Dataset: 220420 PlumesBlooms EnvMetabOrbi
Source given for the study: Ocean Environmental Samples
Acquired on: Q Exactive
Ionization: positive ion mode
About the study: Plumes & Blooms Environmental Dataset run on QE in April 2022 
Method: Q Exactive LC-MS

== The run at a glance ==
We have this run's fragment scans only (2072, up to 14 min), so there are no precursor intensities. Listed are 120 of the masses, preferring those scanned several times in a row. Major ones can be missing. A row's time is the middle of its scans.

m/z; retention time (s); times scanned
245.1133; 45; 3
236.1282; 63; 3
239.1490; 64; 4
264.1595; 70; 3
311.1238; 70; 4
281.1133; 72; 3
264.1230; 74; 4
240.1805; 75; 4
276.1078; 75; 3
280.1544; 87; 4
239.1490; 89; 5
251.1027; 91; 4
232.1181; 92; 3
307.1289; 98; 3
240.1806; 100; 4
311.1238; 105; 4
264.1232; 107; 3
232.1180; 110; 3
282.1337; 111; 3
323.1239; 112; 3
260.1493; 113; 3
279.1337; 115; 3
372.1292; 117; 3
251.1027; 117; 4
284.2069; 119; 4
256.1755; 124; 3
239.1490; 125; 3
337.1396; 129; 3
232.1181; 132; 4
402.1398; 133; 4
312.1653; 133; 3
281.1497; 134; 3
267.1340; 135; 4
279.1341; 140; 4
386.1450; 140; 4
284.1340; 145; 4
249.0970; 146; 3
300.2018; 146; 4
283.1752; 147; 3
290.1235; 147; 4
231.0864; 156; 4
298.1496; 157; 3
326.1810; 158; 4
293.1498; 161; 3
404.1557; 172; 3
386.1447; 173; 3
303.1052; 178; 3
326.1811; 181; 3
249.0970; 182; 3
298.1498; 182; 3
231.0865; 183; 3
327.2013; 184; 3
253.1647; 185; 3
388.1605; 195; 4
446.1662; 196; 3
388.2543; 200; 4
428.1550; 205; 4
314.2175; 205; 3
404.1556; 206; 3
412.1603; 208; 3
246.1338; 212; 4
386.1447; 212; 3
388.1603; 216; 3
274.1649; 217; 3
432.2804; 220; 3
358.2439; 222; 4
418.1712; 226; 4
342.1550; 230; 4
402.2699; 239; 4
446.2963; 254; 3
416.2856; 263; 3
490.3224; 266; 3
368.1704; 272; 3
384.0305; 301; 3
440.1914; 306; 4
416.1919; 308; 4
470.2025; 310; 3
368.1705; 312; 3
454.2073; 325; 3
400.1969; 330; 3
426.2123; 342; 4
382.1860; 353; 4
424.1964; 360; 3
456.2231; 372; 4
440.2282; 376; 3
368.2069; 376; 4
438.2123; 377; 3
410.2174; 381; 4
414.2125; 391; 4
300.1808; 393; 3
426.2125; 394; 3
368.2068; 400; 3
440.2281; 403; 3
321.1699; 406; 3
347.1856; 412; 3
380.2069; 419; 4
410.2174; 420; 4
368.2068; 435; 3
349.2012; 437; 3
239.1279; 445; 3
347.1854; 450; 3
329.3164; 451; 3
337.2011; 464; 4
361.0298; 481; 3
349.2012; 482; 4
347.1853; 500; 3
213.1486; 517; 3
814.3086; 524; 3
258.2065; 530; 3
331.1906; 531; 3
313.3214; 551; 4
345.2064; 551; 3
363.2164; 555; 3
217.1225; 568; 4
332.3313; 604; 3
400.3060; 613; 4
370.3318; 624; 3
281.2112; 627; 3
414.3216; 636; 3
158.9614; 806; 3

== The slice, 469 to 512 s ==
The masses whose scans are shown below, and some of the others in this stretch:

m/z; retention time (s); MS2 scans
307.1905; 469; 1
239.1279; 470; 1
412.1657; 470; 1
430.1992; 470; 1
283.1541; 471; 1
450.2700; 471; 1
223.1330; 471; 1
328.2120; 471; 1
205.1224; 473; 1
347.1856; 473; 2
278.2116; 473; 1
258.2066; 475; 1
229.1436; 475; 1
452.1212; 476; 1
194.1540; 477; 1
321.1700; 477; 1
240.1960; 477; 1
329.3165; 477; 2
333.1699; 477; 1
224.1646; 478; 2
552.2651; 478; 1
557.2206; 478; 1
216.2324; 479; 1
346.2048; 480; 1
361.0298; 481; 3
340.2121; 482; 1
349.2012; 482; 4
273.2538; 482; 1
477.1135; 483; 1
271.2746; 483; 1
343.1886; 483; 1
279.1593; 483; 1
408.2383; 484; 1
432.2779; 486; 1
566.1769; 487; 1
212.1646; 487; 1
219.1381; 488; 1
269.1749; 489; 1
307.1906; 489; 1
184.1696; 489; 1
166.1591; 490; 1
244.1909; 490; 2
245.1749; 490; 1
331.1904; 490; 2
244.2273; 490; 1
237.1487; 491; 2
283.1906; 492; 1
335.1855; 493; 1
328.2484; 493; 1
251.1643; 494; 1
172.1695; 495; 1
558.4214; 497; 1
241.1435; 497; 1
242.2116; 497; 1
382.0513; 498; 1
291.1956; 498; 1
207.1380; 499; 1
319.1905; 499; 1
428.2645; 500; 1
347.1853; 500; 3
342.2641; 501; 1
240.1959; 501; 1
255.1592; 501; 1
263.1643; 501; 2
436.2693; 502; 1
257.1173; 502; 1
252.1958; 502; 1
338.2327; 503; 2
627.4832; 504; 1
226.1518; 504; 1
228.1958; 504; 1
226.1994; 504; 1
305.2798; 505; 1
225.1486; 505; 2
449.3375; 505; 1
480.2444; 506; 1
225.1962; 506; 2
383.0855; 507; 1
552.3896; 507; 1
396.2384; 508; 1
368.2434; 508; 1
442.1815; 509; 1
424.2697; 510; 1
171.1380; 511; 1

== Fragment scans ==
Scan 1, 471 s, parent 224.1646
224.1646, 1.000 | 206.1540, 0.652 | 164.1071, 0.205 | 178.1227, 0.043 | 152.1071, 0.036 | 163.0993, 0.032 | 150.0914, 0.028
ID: Likely formula C13H21NO2 ([M+H]+, ion C13H22NO2+).
Peak formulas, by exact mass:
224.1646 precursor
206.1540 C13H20NO+
178.1227 C11H16NO+
164.1071 C10H14NO+
152.1071 C9H14NO+
150.0914 C9H12NO+

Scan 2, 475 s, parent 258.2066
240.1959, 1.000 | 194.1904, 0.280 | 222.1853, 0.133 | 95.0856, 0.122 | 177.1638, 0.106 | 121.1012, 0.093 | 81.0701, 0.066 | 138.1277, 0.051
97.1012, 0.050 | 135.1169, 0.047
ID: Likely formula C14H27NO3 ([M+H]+, ion C14H28NO3+). Class: Fatty Acyls.
Peak formulas, by exact mass:
240.1959 C14H26NO2+
222.1853 C14H24NO+
194.1904 C13H24N+
177.1638 C13H21+
138.1277 C9H16N+
135.1169 C10H15+
121.1012 C9H13+
97.1012 C7H13+
95.0856 C7H11+
81.0701 C6H9+
Structure candidates for C14H27NO3 [M+H]+, most likely first:
14-amino-14-oxotetradecanoic acid, NC(=O)CCCCCCCCCCCCC(=O)O (in silico) (0.12)
14-amino-7-oxotetradecanoic acid, NCCCCCCCC(=O)CCCCCC(=O)O (0.06)
other (0.82)

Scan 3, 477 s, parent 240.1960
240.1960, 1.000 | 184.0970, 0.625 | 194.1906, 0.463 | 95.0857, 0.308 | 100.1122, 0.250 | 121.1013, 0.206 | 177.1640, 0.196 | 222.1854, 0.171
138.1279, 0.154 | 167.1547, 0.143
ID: Comes out with scan 2, and the two masses fit one molecule, C14H27NO3, as [M+H]+ there and [M+H-H2O]+ here. So this ion is probably C14H26NO2+.
Peak formulas, by exact mass:
240.1960 precursor
222.1854 C14H24NO+
194.1906 C13H24N+
177.1640 C13H21+
138.1279 C9H16N+
121.1013 C9H13+
100.1122 C6H14N+
95.0857 C7H11+

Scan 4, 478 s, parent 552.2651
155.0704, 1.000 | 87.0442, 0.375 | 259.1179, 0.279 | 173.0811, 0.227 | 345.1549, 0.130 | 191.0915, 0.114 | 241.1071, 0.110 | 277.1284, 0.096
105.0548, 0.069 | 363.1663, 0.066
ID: Likely CC(O)CC(=O)OC(C)CC(=O)OC(C)CC(=O)OC(C)CC(=O)OC(C)CC(=O)OC(C)CC(=O)O (C24H38O13, [M+NH4]+). Class: Carboxylic acids and derivatives.
Peak formulas, by exact mass:
363.1663 C16H27O9+
345.1549 C16H25O8+
277.1284 C12H21O7+
259.1179 C12H19O6+
241.1071 C12H17O5+
191.0915 C8H15O5+
173.0811 C8H13O4+
155.0704 C8H11O3+
105.0548 C4H9O3+
87.0442 C4H7O2+
Structure candidates for C24H38O13 [M+NH4]+, most likely first:
CC(O)CC(=O)OC(C)CC(=O)OC(C)CC(=O)OC(C)CC(=O)OC(C)CC(=O)OC(C)CC(=O)O (0.76)
other (0.24)

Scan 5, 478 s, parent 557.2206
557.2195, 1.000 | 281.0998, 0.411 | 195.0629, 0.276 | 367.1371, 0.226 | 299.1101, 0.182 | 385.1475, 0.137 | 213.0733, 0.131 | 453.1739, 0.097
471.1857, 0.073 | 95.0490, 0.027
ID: Appears at about the same time as scan 4, and the two masses fit one molecule, C24H38O13, as [M+NH4]+ there and [M+Na]+ here. Likely CC(O)CC(=O)OC(C)CC(=O)OC(C)CC(=O)OC(C)CC(=O)OC(C)CC(=O)OC(C)CC(=O)O (C24H38O13, [M+Na]+). Class: Carboxylic acids and derivatives.
Peak formulas, by exact mass:
557.2195 precursor
471.1857 C22H31O11+
453.1739 C20H30NaO10+
385.1475 C16H26NaO9+
367.1371 C16H24NaO8+
299.1101 C12H20NaO7+
281.0998 C12H18NaO6+
213.0733 C8H14NaO5+
195.0629 C8H12NaO4+
95.0490 C6H7O+
Structure candidates for C24H38O13 [M+Na]+, most likely first:
CC(O)CC(=O)OC(C)CC(=O)OC(C)CC(=O)OC(C)CC(=O)OC(C)CC(=O)OC(C)CC(=O)O (0.78)
other (0.22)

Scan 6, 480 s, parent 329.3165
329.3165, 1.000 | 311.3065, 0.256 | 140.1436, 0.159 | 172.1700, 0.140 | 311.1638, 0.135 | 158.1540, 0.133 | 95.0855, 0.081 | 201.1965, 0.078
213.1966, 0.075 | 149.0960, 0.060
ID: Likely formula C19H40N2O2 ([M+H]+, ion C19H41N2O2+).
Peak formulas, by exact mass:
329.3165 precursor
311.3065 C19H39N2O+
213.1966 C12H25N2O+
201.1965 C11H25N2O+
172.1700 C10H22NO+
158.1540 C9H20NO+
149.0960 C10H13O+
140.1436 C9H18N+
95.0855 C7H11+

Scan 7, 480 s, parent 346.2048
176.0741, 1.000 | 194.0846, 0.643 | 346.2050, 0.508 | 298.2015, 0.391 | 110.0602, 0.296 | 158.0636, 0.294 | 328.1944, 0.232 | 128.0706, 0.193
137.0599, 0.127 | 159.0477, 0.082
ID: Best ion formula, uncertain: C17H32NO4S+.
Peak formulas, by exact mass:
346.2050 precursor
328.1944 C17H30NO3S+
298.2015 C16H28NO4+
194.0846 C7H16NO3S+
176.0741 C7H14NO2S+
159.0477 C7H11O2S+
158.0636 C7H12NOS+
137.0599 C8H9O2+
128.0706 C6H10NO2+
110.0602 C6H8NO+

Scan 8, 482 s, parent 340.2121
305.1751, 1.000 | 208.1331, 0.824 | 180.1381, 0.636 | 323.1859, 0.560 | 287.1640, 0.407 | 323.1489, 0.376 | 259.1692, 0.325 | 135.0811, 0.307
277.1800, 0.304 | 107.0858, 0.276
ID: The ion is C18H30NO5+.
Peak formulas, by exact mass:
323.1859 C18H27O5+
305.1751 C18H25O4+
287.1640 C18H23O3+
277.1800 C17H25O3+
259.1692 C17H23O2+
208.1331 C12H18NO2+
180.1381 C11H18NO+
135.0811 C9H11O+
107.0858 C8H11+

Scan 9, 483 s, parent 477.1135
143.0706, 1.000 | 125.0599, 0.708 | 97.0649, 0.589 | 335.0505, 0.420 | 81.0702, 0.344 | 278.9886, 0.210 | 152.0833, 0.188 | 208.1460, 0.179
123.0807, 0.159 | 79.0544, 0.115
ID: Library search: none. Candidate ion formulas, none certain: C17H27NaO12P+, score 0.24; C21H21N2O11+, score 0.22. Fragments with one fitting formula: 143.0706 C7H11O3+, 125.0599 C7H9O2+, 123.0807 C8H11O+, 97.0649 C6H9O+, 81.0702 C6H9+, 79.0544 C6H7+.

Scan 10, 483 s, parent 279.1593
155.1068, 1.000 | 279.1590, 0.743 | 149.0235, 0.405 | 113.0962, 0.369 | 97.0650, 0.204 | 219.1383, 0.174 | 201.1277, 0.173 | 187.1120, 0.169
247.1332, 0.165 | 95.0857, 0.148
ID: The ion is C16H23O4+.
Peak formulas, by exact mass:
279.1590 precursor
247.1332 C15H19O3+
219.1383 C14H19O2+
201.1277 C14H17O+
187.1120 C13H15O+
155.1068 C9H15O2+
149.0235 C8H5O3+
113.0962 C7H13O+
97.0650 C6H9O+
95.0857 C7H11+

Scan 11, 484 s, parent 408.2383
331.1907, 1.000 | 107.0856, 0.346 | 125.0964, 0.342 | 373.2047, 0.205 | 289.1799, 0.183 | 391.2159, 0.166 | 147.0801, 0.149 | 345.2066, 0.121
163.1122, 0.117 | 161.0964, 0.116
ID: Likely formula C22H30O6 ([M+NH4]+, ion C22H34NO6+).
Peak formulas, by exact mass:
345.2066 C21H29O4+
331.1907 C20H27O4+
289.1799 C18H25O3+
163.1122 C11H15O+
161.0964 C11H13O+
147.0801 C10H11O+
125.0964 C8H13O+
107.0856 C8H11+

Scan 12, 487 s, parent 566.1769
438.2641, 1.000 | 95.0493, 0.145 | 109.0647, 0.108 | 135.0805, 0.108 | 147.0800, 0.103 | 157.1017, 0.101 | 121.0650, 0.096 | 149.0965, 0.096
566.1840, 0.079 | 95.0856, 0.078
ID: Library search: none. No formula scored well. Fragments with one fitting formula: 157.1017 C12H13+, 149.0965 C10H13O+, 135.0805 C9H11O+, 121.0650 C8H9O+, 109.0647 C7H9O+, 95.0856 C7H11+, 95.0493 C6H7O+.

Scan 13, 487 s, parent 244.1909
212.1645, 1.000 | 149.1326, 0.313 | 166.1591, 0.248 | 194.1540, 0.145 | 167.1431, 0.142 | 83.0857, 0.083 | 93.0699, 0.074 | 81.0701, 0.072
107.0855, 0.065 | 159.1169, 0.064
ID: Likely formula C13H25NO3 ([M+H]+, ion C13H26NO3+). Class: Fatty Acyls.
Peak formulas, by exact mass:
212.1645 C12H22NO2+
194.1540 C12H20NO+
167.1431 C11H19O+
166.1591 C11H20N+
159.1169 C12H15+
149.1326 C11H17+
107.0855 C8H11+
93.0699 C7H9+
83.0857 C6H11+
81.0701 C6H9+

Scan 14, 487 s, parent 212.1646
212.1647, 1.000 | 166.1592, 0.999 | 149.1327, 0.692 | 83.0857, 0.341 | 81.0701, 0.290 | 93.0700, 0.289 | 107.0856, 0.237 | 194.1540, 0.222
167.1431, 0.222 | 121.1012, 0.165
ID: The ion is C12H22NO2+.
Peak formulas, by exact mass:
212.1647 precursor
194.1540 C12H20NO+
167.1431 C11H19O+
166.1592 C11H20N+
149.1327 C11H17+
121.1012 C9H13+
107.0856 C8H11+
93.0700 C7H9+
83.0857 C6H11+
81.0701 C6H9+

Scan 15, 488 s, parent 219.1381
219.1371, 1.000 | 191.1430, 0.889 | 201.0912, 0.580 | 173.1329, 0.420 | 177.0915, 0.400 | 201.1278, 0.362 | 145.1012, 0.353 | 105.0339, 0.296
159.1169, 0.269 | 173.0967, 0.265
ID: The ion is C14H19O2+.
Peak formulas, by exact mass:
219.1371 precursor
201.1278 C14H17O+
191.1430 C13H19O+
177.0915 C11H13O2+
173.1329 C13H17+
173.0967 C12H13O+
159.1169 C12H15+
145.1012 C11H13+
105.0339 C7H5O+

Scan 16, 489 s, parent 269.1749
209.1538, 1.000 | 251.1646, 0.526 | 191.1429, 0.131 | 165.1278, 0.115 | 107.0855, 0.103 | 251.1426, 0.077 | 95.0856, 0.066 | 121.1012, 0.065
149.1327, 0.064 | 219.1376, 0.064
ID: Likely formula C15H24O4 ([M+H]+, ion C15H25O4+).
Peak formulas, by exact mass:
251.1646 C15H23O3+
219.1376 C14H19O2+
209.1538 C13H21O2+
191.1429 C13H19O+
165.1278 C11H17O+
149.1327 C11H17+
121.1012 C9H13+
107.0855 C8H11+
95.0856 C7H11+

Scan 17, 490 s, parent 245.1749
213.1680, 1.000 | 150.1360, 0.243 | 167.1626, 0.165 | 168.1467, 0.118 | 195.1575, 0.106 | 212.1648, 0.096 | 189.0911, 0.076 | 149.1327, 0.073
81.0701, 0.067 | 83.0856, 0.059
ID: Best ion formula, uncertain: C13H25O4+. Much of the strong signal is not assigned to this ion.

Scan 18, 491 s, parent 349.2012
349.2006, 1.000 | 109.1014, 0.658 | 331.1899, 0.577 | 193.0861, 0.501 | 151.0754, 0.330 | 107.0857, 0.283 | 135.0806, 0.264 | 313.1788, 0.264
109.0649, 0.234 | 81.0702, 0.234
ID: The ion is C20H29O5+.
Peak formulas, by exact mass:
349.2006 precursor
331.1899 C20H27O4+
193.0861 C11H13O3+
151.0754 C9H11O2+
135.0806 C9H11O+
109.1014 C8H13+
109.0649 C7H9O+
107.0857 C8H11+
81.0702 C6H9+

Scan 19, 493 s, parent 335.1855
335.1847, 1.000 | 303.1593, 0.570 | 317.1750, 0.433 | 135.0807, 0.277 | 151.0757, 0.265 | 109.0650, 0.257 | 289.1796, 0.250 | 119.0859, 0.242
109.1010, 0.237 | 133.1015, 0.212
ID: The ion is C19H27O5+.
Peak formulas, by exact mass:
335.1847 precursor
317.1750 C19H25O4+
303.1593 C18H23O4+
289.1796 C18H25O3+
151.0757 C9H11O2+
135.0807 C9H11O+
133.1015 C10H13+
119.0859 C9H11+
109.1010 C8H13+
109.0650 C7H9O+

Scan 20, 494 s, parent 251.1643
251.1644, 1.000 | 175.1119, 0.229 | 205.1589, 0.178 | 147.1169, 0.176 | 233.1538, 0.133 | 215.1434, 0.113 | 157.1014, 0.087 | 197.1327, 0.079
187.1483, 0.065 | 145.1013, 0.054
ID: Likely formula C15H22O3 ([M+H]+, ion C15H23O3+).
Peak formulas, by exact mass:
251.1644 precursor
233.1538 C15H21O2+
215.1434 C15H19O+
205.1589 C14H21O+
197.1327 C15H17+
187.1483 C14H19+
175.1119 C12H15O+
157.1014 C12H13+
147.1169 C11H15+
145.1013 C11H13+

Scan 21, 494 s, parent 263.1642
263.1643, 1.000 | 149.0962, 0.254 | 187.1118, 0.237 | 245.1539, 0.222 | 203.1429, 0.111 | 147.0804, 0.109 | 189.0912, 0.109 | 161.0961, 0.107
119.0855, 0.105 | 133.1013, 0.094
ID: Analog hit: artemisinin | CC1CCC2C(C)C(=O)OC3OC4(C)CCC1C32OO4 | [M+H-H2O]+ | delta -1.9793 | +CH2 -O. That gives C16H23O3+. The scaffold is a hypothesis.
Peak formulas, by exact mass:
263.1643 precursor
245.1539 C16H21O2+
203.1429 C14H19O+
189.0912 C12H13O2+
187.1118 C13H15O+
161.0961 C11H13O+
149.0962 C10H13O+
147.0804 C10H11O+
133.1013 C10H13+
119.0855 C9H11+

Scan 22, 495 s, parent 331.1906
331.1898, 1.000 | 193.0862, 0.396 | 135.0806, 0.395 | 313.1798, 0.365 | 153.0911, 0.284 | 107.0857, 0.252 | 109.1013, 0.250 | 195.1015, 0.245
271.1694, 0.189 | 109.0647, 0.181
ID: The ion is C20H27O4+.
Peak formulas, by exact mass:
331.1898 precursor
313.1798 C20H25O3+
271.1694 C18H23O2+
195.1015 C11H15O3+
193.0862 C11H13O3+
153.0911 C9H13O2+
135.0806 C9H11O+
109.1013 C8H13+
109.0647 C7H9O+
107.0857 C8H11+

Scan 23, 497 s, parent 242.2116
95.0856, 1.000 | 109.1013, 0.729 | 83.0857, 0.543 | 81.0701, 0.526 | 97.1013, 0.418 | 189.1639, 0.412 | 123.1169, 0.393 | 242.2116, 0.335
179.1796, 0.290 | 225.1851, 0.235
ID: The ion is C14H28NO2+.
Peak formulas, by exact mass:
242.2116 precursor
225.1851 C14H25O2+
189.1639 C14H21+
179.1796 C13H23+
123.1169 C9H15+
109.1013 C8H13+
97.1013 C7H13+
95.0856 C7H11+
83.0857 C6H11+
81.0701 C6H9+

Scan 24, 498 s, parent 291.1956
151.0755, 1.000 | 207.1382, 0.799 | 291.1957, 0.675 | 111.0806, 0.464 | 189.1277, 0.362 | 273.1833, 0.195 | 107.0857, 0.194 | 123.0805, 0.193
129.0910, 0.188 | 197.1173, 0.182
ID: The ion is C18H27O3+.
Peak formulas, by exact mass:
291.1957 precursor
207.1382 C13H19O2+
197.1173 C11H17O3+
189.1277 C13H17O+
151.0755 C9H11O2+
129.0910 C7H13O2+
123.0805 C8H11O+
111.0806 C7H11O+
107.0857 C8H11+

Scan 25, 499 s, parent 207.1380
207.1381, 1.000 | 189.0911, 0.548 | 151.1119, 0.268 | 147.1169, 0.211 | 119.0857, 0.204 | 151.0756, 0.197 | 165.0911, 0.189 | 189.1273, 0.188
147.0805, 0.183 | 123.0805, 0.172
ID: The ion is C13H19O2+.
Peak formulas, by exact mass:
207.1381 precursor
189.1273 C13H17O+
165.0911 C10H13O2+
151.1119 C10H15O+
151.0756 C9H11O2+
147.1169 C11H15+
147.0805 C10H11O+
123.0805 C8H11O+
119.0857 C9H11+

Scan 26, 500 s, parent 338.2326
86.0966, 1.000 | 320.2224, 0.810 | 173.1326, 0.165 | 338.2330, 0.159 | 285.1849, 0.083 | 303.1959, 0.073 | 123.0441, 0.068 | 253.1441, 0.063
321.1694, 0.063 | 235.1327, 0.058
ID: Likely formula C19H31NO4 ([M+H]+, ion C19H32NO4+).
Peak formulas, by exact mass:
338.2330 precursor
320.2224 C19H30NO3+
303.1959 C19H27O3+
285.1849 C19H25O2+
253.1441 C14H21O4+
235.1327 C14H19O3+
173.1326 C13H17+
123.0441 C7H7O2+
86.0966 C5H12N+

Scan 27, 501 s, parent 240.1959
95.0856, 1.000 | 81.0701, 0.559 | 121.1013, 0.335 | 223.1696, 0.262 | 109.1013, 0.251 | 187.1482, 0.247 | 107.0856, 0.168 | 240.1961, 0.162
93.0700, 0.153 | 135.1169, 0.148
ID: The ion is C14H26NO2+.
Peak formulas, by exact mass:
240.1961 precursor
223.1696 C14H23O2+
187.1482 C14H19+
135.1169 C10H15+
121.1013 C9H13+
109.1013 C8H13+
107.0856 C8H11+
95.0856 C7H11+
93.0700 C7H9+
81.0701 C6H9+

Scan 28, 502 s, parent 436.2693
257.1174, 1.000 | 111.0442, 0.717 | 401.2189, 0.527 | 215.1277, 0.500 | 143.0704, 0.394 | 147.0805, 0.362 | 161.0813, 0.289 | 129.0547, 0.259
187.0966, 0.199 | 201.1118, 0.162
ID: Best ion formula, uncertain: C24H38NO6+.
Peak formulas, by exact mass:
215.1277 C11H19O4+
201.1118 C10H17O4+
187.0966 C9H15O4+
161.0813 C7H13O4+
147.0805 C10H11O+
143.0704 C7H11O3+
129.0547 C6H9O3+
111.0442 C6H7O2+

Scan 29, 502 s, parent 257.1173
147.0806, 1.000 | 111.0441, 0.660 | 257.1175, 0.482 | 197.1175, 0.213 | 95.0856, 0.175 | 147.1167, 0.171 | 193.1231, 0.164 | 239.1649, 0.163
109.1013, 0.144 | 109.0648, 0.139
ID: Best ion formula, uncertain: C16H17O3+. The call may need more than this one scan.
Peak formulas, by exact mass:
257.1175 precursor
147.0806 C10H11O+
111.0441 C6H7O2+
109.1013 C8H13+
109.0648 C7H9O+
95.0856 C7H11+

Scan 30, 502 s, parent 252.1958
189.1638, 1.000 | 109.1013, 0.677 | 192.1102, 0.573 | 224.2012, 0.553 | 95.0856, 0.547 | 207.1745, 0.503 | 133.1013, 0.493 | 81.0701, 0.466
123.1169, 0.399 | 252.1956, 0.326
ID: The ion is C15H26NO2+.
Peak formulas, by exact mass:
252.1956 precursor
224.2012 C14H26NO+
207.1745 C14H23O+
189.1638 C14H21+
133.1013 C10H13+
123.1169 C9H15+
109.1013 C8H13+
95.0856 C7H11+
81.0701 C6H9+

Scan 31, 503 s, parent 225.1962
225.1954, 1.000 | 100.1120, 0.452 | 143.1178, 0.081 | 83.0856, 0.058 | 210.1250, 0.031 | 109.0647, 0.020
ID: The ion is C13H25N2O+.
Peak formulas, by exact mass:
225.1954 precursor
143.1178 C7H15N2O+
109.0647 C7H9O+
100.1120 C6H14N+
83.0856 C6H11+

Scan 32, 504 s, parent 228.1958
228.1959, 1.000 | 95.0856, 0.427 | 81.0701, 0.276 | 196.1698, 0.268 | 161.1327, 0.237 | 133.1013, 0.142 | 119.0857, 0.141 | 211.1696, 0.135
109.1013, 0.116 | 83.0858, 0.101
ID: The ion is C13H26NO2+.
Peak formulas, by exact mass:
228.1959 precursor
211.1696 C13H23O2+
196.1698 C12H22NO+
161.1327 C12H17+
133.1013 C10H13+
119.0857 C9H11+
109.1013 C8H13+
95.0856 C7H11+
83.0858 C6H11+
81.0701 C6H9+

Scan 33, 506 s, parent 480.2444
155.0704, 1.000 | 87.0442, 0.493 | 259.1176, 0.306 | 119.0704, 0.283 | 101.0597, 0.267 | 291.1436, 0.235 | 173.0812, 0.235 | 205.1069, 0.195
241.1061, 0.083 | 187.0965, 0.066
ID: Likely formula C21H34O11 ([M+NH4]+, ion C21H38NO11+).
Peak formulas, by exact mass:
291.1436 C13H23O7+
259.1176 C12H19O6+
205.1069 C9H17O5+
187.0965 C9H15O4+
173.0812 C8H13O4+
155.0704 C8H11O3+
119.0704 C5H11O3+
101.0597 C5H9O2+
87.0442 C4H7O2+
Structure candidates for C21H34O11 [M+NH4]+, most likely first:
COC(=O)CC(C)OC(=O)CC(C)OC(=O)CC(C)OC(=O)CC(C)OC(=O)CC(C)O (in silico) (0.18)
other (0.82)

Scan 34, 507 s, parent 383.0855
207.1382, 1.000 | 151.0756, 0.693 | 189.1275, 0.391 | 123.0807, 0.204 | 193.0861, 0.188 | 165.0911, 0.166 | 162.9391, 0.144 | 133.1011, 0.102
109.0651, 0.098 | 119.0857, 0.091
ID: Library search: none. Candidate ion formulas, none certain: C18H24BrO4+, score 0.19. Fragments with one fitting formula: 151.0756 C9H11O2+, 133.1011 C10H13+, 123.0807 C8H11O+, 119.0857 C9H11+, 109.0651 C7H9O+.

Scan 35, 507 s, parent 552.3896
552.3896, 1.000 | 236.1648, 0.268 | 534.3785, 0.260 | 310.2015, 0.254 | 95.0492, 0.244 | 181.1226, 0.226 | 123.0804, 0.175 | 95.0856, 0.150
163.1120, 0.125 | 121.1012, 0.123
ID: Formula only (level 4): C31H53NO7, [M+H]+.
Peak formulas, by exact mass:
552.3896 precursor
534.3785 C31H52NO6+
310.2015 C17H28NO4+
236.1648 C14H22NO2+
181.1226 C11H17O2+
163.1120 C11H15O+
123.0804 C8H11O+
121.1012 C9H13+
95.0856 C7H11+
95.0492 C6H7O+

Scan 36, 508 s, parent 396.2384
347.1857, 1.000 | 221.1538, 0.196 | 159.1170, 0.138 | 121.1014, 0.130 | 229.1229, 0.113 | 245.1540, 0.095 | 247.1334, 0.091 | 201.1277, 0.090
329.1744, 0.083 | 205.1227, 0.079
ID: Likely formula C21H30O6 ([M+NH4]+, ion C21H34NO6+).
Peak formulas, by exact mass:
347.1857 C20H27O5+
329.1744 C20H25O4+
247.1334 C15H19O3+
245.1540 C16H21O2+
221.1538 C14H21O2+
205.1227 C13H17O2+
201.1277 C14H17O+
159.1170 C12H15+
121.1014 C9H13+

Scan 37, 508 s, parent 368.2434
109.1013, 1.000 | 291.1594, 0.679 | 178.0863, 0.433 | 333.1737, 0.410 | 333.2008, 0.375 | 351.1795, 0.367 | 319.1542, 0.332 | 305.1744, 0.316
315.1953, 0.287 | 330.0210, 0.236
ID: The ion is C20H34NO5+.
Peak formulas, by exact mass:
315.1953 C20H27O3+
305.1744 C18H25O4+
291.1594 C17H23O4+
178.0863 C10H12NO2+
109.1013 C8H13+

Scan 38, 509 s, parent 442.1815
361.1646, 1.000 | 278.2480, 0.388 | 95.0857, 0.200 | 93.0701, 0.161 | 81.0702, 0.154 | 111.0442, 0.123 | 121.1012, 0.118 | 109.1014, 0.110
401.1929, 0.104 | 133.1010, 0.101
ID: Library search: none. No formula scored well. Fragments with one fitting formula: 133.1010 C10H13+, 121.1012 C9H13+, 111.0442 C6H7O2+, 109.1014 C8H13+, 95.0857 C7H11+, 93.0701 C7H9+, 81.0702 C6H9+.

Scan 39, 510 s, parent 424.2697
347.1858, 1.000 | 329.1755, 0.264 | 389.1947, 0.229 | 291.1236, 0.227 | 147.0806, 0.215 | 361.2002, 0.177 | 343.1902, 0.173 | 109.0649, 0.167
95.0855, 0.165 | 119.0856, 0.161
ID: Likely formula C23H34O6 ([M+NH4]+, ion C23H38NO6+).
Peak formulas, by exact mass:
361.2002 C21H29O5+
347.1858 C20H27O5+
343.1902 C21H27O4+
329.1755 C20H25O4+
147.0806 C10H11O+
119.0856 C9H11+
109.0649 C7H9O+
95.0855 C7H11+

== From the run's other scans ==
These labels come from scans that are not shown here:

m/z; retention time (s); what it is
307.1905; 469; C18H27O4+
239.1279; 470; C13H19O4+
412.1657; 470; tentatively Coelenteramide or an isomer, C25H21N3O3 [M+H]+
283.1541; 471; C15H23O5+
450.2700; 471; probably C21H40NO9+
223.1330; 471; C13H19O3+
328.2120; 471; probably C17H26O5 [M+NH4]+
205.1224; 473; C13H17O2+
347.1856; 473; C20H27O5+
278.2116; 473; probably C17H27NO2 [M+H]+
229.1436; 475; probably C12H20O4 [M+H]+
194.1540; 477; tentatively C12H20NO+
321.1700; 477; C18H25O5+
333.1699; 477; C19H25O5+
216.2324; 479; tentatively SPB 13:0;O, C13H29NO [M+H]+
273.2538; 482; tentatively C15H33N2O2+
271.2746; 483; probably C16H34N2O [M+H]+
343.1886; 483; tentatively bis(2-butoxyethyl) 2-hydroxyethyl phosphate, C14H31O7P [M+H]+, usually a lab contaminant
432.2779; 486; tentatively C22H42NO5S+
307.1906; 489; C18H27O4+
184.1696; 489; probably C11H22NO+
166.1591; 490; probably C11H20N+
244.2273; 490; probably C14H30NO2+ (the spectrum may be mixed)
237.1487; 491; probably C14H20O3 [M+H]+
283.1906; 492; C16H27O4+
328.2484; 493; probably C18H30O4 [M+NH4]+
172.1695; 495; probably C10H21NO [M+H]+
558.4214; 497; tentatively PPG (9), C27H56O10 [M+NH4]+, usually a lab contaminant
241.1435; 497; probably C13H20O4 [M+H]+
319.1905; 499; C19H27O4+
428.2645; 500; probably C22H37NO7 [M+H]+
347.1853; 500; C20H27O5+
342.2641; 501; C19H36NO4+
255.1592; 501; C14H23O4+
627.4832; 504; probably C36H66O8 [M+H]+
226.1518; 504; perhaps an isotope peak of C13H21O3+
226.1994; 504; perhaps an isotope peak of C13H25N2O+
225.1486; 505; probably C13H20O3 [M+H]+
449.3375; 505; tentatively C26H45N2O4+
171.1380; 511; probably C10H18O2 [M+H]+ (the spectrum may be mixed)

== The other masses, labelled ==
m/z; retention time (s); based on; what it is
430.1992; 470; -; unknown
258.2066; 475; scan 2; probably C14H27NO3 [M+H]+
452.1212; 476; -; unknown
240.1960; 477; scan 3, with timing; probably [M+H-H2O]+ of the molecule that gives 258.2066 (C14H27NO3)
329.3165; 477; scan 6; probably C19H40N2O2 [M+H]+
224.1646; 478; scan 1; probably C13H21NO2 [M+H]+
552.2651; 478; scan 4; likely CC(O)CC(=O)OC(C)CC(=O)OC(C)CC(=O)OC(C)CC(=O)OC(C)CC(=O)OC(C)CC(=O)O, C24H38O13 [M+NH4]+, usually a lab contaminant
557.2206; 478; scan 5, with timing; probably [M+Na]+ of the molecule that gives 552.2651 (C24H38O13), usually a lab contaminant
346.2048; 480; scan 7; tentatively C17H32NO4S+
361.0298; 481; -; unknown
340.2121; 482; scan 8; C18H30NO5+
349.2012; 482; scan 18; C20H29O5+
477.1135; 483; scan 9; unknown
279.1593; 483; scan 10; C16H23O4+
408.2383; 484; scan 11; probably C22H30O6 [M+NH4]+
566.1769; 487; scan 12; unknown
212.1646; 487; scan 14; C12H22NO2+
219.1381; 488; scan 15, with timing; probably [M+H-H2O]+ of the molecule that gives 237.1487 (C14H20O3)
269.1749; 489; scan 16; probably C15H24O4 [M+H]+
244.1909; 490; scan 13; probably C13H25NO3 [M+H]+
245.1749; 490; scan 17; tentatively C13H25O4+ (the spectrum may be mixed)
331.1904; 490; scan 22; C20H27O4+
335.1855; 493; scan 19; C19H27O5+
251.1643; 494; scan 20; probably C15H22O3 [M+H]+
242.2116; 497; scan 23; C14H28NO2+
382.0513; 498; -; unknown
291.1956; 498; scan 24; C18H27O3+
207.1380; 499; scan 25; C13H19O2+
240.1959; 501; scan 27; C14H26NO2+
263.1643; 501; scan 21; C16H23O3+
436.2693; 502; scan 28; tentatively C24H38NO6+
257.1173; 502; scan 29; tentatively C16H17O3+
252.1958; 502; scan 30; C15H26NO2+
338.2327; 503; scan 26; probably C19H31NO4 [M+H]+
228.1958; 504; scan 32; C13H26NO2+
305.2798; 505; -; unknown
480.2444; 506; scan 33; probably C21H34O11 [M+NH4]+
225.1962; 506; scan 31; C13H25N2O+
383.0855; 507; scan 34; unknown
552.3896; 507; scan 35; probably C31H53NO7 [M+H]+
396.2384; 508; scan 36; probably C21H30O6 [M+NH4]+
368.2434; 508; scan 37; C20H34NO5+
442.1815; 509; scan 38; unknown
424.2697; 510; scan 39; probably C23H34O6 [M+NH4]+

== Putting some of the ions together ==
- At 475 s, 2 masses probably come from one molecule, C14H27NO3: 258.2066 [M+H]+ and 240.1960 [M+H-H2O]+.
- At 478 s, 2 masses probably come from one molecule, likely CC(O)CC(=O)OC(C)CC(=O)OC(C)CC(=O)OC(C)CC(=O)OC(C)CC(=O)OC(C)CC(=O)O (C24H38O13), usually a lab contaminant: 552.2651 [M+NH4]+ and 557.2206 [M+Na]+.
- At 491 s, 2 masses probably come from one molecule, C14H20O3: 237.1487 [M+H]+ and 219.1381 [M+H-H2O]+.